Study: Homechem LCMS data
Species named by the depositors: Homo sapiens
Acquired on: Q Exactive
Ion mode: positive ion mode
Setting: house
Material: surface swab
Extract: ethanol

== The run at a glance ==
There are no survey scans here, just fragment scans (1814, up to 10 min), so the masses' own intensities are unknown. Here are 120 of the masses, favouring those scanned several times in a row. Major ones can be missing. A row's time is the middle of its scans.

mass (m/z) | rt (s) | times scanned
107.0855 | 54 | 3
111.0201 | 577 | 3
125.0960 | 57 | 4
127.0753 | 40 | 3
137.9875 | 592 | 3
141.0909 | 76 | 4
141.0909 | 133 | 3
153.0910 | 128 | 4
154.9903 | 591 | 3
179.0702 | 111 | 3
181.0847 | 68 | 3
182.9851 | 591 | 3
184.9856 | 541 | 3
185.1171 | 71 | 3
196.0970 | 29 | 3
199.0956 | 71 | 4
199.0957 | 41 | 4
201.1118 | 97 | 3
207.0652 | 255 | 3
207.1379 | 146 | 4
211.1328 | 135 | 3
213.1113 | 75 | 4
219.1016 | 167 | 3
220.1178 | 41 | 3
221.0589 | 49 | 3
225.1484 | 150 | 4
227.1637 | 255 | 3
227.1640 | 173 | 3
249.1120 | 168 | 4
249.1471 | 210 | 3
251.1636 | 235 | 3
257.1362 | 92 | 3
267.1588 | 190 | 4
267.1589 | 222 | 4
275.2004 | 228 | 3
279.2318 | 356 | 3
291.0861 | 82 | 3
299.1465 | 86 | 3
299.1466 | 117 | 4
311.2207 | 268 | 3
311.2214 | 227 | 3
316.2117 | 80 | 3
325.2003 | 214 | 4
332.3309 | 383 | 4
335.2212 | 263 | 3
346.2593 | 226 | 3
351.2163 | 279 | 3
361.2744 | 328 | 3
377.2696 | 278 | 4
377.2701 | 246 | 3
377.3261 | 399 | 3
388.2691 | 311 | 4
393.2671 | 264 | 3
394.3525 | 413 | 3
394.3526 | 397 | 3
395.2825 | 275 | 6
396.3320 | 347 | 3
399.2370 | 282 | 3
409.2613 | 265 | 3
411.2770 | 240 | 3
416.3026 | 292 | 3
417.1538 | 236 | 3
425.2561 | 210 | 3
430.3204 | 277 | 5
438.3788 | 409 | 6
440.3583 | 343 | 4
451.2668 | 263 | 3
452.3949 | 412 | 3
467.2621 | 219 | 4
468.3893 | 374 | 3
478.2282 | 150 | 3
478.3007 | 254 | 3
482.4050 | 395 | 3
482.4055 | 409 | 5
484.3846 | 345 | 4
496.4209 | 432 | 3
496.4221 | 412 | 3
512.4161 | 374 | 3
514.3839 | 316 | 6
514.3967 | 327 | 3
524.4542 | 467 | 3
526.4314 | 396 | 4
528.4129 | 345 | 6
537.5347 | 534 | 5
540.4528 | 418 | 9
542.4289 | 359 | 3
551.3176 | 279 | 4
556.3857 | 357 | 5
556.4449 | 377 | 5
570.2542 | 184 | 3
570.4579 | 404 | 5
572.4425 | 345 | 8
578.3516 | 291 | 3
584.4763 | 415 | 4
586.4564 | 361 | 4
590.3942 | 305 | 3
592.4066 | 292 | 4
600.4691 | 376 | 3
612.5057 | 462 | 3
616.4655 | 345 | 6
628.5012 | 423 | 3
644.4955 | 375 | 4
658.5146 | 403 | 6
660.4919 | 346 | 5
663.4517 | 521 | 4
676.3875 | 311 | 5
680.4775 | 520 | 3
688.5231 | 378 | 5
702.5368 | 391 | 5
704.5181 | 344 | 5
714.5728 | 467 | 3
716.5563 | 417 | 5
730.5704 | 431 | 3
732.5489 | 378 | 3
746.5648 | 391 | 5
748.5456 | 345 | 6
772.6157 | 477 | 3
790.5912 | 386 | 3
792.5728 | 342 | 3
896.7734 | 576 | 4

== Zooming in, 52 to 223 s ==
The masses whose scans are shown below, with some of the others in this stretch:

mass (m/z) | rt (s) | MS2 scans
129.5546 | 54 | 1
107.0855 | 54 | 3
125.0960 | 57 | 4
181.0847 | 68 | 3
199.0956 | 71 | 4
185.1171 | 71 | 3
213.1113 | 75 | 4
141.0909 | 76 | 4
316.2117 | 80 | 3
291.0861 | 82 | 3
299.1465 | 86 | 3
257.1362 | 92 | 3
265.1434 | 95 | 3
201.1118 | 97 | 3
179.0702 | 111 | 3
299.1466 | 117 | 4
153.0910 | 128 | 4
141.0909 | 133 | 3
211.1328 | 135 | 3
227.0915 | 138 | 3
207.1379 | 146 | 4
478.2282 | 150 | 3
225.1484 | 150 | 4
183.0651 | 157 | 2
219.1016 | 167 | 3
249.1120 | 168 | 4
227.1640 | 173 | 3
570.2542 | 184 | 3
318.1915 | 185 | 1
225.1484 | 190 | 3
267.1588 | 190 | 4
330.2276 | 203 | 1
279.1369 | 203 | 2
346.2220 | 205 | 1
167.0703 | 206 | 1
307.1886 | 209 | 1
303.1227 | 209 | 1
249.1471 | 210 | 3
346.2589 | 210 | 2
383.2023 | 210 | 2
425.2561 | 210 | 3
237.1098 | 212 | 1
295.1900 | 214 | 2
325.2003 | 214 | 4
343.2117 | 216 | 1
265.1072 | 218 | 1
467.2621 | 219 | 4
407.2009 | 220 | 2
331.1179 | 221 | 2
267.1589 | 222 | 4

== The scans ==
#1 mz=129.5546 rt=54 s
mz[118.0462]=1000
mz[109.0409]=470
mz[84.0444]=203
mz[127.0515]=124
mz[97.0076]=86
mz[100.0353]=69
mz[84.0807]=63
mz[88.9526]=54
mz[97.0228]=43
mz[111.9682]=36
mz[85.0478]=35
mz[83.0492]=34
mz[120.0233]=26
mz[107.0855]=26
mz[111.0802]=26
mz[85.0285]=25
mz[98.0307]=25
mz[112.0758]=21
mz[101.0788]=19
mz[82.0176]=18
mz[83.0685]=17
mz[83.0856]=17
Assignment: Unknown.

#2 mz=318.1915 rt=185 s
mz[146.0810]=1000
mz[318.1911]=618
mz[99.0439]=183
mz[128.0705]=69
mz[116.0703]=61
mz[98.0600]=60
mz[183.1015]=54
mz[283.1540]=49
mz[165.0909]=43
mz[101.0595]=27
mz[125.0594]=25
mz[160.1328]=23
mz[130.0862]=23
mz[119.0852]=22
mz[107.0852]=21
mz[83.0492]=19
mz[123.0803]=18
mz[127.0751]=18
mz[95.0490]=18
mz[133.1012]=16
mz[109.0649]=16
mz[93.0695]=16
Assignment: Composition C15H28NO6+; not identified further. This scan alone may not settle the call. Confidence 0.92.

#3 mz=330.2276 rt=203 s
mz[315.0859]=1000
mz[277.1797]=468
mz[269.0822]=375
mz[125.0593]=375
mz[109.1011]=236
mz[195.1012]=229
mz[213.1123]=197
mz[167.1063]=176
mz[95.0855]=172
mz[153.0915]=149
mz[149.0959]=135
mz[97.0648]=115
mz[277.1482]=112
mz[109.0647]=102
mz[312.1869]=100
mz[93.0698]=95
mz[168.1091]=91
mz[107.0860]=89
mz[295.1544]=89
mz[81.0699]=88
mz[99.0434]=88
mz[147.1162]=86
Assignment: C17H32NO5+; most likely C17H28O5 as [M+NH4]+. No structure assigned. This scan alone may not settle the call. Confidence 0.89.

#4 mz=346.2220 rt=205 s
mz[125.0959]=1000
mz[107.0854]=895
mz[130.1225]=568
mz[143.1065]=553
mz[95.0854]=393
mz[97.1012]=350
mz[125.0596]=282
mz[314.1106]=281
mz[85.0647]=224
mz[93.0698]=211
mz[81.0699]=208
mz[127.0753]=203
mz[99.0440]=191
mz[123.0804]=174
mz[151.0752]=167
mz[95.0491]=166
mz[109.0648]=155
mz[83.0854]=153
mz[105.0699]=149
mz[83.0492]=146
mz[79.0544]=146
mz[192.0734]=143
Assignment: Composition C17H32NO6+; not identified further. This scan alone may not settle the call. Confidence 0.91.

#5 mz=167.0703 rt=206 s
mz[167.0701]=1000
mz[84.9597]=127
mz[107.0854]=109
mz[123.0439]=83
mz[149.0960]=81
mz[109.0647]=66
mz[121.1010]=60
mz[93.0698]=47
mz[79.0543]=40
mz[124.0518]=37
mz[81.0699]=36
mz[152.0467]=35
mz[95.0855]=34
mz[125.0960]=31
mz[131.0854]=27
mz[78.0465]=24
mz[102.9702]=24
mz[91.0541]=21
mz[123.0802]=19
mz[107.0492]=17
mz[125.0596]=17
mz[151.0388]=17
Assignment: C9H11O3+; most likely C9H10O3 as [M+H]+. No structure assigned. Confidence 0.85.

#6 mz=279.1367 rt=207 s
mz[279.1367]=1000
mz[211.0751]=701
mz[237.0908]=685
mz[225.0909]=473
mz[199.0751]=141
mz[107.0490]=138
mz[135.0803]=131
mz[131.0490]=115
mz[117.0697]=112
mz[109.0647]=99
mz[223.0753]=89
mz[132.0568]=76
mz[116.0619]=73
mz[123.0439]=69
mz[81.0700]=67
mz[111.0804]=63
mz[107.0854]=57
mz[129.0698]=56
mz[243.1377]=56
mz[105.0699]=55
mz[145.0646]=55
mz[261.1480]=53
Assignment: Fragments: 237.0908 C16H13O2+, 211.0751 C14H11O2+. Tentatively Oc1ccc2cc1Oc1ccc(cc1)CCC=CC=CC2 or a related isomer (C19H18O2, [M+H]+). Confidence 0.51.
Possible structures for C19H18O2 [M+H]+ (probability): 41% Oc1ccc2cc1Oc1ccc(cc1)CCC=CC=CC2; 3% Oc1ccc2cc1-c1cc(ccc1O)CCC=CC=CC2; 56% not listed

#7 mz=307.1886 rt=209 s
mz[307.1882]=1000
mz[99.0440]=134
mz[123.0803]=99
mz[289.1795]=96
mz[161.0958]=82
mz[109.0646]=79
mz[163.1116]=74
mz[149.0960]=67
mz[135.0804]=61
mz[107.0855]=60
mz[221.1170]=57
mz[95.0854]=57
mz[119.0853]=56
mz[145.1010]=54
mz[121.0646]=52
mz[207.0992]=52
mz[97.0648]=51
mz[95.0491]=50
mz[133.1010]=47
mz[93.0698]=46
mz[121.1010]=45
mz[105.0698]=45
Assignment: Small ions: 163.1116 C11H15O+, 149.0960 C10H13O+, 123.0803 C8H11O+, 109.0646 C7H9O+, 99.0440 C5H7O2+.

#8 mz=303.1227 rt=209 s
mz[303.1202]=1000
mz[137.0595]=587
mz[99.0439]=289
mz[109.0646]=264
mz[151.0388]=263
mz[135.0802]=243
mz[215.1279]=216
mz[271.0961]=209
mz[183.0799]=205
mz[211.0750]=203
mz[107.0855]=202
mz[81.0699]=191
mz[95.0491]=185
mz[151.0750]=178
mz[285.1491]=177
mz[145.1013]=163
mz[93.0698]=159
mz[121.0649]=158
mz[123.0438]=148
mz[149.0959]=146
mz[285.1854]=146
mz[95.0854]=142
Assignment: Candidate ion formulas, none certain: C17H19O5+ 0.86. Assuming C17H19O5+: peaks explained: 137.0595 C8H9O2+, 109.0646 C7H9O+, 99.0439 C5H7O2+. Neutral losses: CH4O to 271.0961.

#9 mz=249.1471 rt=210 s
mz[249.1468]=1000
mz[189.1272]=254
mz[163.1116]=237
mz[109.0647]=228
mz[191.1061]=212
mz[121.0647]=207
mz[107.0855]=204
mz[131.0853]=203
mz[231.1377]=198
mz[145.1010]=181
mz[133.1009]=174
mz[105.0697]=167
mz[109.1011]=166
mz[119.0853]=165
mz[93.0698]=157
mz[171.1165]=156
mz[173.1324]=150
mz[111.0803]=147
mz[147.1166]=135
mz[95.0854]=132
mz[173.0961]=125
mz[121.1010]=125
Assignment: Tentative composition C13H22NaO3+. Another ion of the same compound would help confirm this. Confidence 0.68.

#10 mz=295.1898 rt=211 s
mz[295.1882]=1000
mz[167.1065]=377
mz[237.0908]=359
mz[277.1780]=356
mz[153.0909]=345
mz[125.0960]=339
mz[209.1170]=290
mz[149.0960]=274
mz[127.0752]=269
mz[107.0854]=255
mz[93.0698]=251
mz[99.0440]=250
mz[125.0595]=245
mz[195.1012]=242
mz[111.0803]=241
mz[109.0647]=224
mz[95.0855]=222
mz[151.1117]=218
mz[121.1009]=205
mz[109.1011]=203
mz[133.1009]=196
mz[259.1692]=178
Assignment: Neutral losses: H2O to 277.1780, 2 H2O to 259.1692. Small ions: 149.0960 C10H13O+, 127.0752 C7H11O2+, 125.0960 C8H13O+, 107.0854 C8H11+, 93.0698 C7H9+.

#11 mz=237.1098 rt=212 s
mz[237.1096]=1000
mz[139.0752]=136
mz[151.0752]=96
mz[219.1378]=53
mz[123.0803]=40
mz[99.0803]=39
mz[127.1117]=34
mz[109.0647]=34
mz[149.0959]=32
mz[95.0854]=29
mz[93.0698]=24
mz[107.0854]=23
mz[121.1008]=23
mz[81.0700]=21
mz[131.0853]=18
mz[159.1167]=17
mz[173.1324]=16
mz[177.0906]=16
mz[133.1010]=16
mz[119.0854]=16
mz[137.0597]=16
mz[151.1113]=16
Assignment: C11H18NaO4+; most likely C11H18O4 as [M+Na]+. No structure assigned. Another ion of the same compound would help confirm this. Confidence 0.88.

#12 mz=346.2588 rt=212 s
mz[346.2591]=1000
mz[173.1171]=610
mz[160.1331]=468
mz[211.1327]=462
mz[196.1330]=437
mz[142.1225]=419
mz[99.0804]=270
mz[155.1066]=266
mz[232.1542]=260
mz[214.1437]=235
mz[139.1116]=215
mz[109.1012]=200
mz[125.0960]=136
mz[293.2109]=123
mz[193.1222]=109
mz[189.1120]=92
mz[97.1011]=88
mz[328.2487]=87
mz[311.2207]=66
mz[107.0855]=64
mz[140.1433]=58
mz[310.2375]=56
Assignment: Fragment formulas: 232.1542 C11H22NO4+, 173.1171 C9H17O3+, 160.1331 C8H18NO2+, 155.1066 C9H15O2+, 142.1225 C8H16NO+, 99.0804 C6H11O+. C18H36NO5+; most likely C18H35NO5 as [M+H]+. No structure assigned. Confidence 0.89.

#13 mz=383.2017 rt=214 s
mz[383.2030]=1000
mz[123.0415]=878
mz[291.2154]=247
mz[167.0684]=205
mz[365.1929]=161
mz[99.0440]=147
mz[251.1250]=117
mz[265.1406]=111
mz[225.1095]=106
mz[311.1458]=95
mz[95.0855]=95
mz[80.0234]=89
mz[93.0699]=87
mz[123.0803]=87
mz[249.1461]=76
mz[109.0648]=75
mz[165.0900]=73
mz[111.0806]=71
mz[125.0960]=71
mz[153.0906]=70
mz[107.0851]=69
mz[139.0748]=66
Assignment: Assigned ions: 291.2154 C15H31O5+, 167.0684 C7H12NaO3+, 123.0415 C5H8NaO2+. Tentative composition C18H32NaO7+. Confidence 0.61.

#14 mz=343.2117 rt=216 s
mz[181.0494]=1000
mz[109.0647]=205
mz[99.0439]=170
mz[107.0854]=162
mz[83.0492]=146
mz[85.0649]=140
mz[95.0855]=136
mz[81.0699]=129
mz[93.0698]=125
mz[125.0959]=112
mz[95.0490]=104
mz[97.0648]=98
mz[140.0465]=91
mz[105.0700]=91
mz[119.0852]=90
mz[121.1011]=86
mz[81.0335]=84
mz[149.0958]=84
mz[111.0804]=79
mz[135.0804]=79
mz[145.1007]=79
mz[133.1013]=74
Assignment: Fragments: 181.0494 C9H9O4+, 109.0647 C7H9O+, 99.0439 C5H7O2+. Tentative composition C18H31O6+. Confidence 0.81.

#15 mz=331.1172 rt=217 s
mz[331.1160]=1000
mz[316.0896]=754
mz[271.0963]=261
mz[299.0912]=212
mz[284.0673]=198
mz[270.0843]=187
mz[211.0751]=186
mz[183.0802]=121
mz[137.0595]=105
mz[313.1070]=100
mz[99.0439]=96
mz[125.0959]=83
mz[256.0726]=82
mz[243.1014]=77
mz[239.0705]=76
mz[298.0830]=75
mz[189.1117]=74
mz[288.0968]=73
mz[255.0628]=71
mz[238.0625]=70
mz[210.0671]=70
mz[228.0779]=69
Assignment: Fragment formulas: 299.0912 C17H15O5+, 271.0963 C16H15O4+, 211.0751 C14H11O2+, 183.0802 C13H11O+. C18H19O6+; most likely C18H18O6 as [M+H]+. No structure assigned. Confidence 0.80.

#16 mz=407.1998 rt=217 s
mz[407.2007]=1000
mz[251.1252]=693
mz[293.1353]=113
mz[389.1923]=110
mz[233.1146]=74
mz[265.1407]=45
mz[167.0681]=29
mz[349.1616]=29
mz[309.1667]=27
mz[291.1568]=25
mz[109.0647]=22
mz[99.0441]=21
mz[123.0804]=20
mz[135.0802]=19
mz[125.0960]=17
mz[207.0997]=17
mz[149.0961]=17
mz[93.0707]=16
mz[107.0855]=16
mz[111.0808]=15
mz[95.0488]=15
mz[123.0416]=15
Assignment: Candidate ion formulas, none certain: C15H32N2NaO9+ 0.11.

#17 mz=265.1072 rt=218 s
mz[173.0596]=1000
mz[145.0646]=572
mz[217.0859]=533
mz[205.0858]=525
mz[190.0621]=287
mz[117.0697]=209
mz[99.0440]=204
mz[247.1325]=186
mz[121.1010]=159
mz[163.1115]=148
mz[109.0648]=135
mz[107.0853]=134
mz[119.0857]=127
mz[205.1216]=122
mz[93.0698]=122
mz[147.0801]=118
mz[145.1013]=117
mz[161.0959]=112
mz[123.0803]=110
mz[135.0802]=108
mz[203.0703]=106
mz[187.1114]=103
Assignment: Composition C14H17O5+; not identified further. This scan alone may not settle the call. Confidence 0.96.

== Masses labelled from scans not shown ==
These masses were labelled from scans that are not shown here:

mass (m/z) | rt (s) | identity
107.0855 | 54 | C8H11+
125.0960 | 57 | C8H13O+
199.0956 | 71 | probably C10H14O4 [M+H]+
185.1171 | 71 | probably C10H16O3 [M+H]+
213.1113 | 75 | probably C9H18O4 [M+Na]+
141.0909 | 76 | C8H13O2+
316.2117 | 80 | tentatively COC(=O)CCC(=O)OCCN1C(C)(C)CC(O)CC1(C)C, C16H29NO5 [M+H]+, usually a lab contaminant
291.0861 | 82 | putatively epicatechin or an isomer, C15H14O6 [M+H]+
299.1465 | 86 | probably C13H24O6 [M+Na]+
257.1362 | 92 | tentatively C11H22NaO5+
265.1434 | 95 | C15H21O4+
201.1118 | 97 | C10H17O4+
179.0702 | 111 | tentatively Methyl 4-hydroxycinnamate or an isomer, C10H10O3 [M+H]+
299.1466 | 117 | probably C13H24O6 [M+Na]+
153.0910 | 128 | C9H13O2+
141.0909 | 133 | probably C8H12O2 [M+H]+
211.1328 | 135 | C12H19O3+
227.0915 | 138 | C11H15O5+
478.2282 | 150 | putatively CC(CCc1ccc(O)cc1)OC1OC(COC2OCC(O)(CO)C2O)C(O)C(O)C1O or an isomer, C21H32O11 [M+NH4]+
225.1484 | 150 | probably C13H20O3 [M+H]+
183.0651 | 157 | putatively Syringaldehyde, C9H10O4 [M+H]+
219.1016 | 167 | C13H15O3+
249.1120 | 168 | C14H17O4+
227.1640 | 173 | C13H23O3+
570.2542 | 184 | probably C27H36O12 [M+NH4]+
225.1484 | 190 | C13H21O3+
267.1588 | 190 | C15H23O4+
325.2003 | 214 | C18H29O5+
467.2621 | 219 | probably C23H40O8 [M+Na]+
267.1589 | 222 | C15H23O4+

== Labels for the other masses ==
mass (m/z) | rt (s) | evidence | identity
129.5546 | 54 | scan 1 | unknown
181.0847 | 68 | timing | probably [M+H-H2O]+ of the molecule that gives 199.0956 (C10H14O4)
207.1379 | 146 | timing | probably [M+H-H2O]+ of the molecule that gives 225.1484 (C13H20O3)
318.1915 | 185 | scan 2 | probably C15H28NO6+
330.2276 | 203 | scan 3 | probably C17H28O5 [M+NH4]+
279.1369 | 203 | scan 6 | tentatively Oc1ccc2cc1Oc1ccc(cc1)CCC=CC=CC2 or an isomer, C19H18O2 [M+H]+
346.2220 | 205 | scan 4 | probably C17H32NO6+
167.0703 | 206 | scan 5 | probably C9H10O3 [M+H]+
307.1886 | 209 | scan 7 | unknown
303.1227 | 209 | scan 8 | unknown
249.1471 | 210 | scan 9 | tentatively C13H22NaO3+
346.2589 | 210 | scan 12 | probably C18H35NO5 [M+H]+
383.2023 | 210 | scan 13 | tentatively C18H32NaO7+
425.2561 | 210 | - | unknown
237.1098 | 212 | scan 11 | probably C11H18O4 [M+Na]+
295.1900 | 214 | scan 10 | unknown
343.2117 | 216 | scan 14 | tentatively C18H31O6+
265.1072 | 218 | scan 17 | probably C14H17O5+
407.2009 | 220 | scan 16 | unknown
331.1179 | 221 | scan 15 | probably C18H18O6 [M+H]+

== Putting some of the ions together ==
- At 71 s, 2 masses probably come from one molecule, C10H14O4: 199.0956 [M+H]+ and 181.0847 [M+H-H2O]+.
- At 150 s, 2 masses probably come from one molecule, C13H20O3: 225.1484 [M+H]+ and 207.1379 [M+H-H2O]+.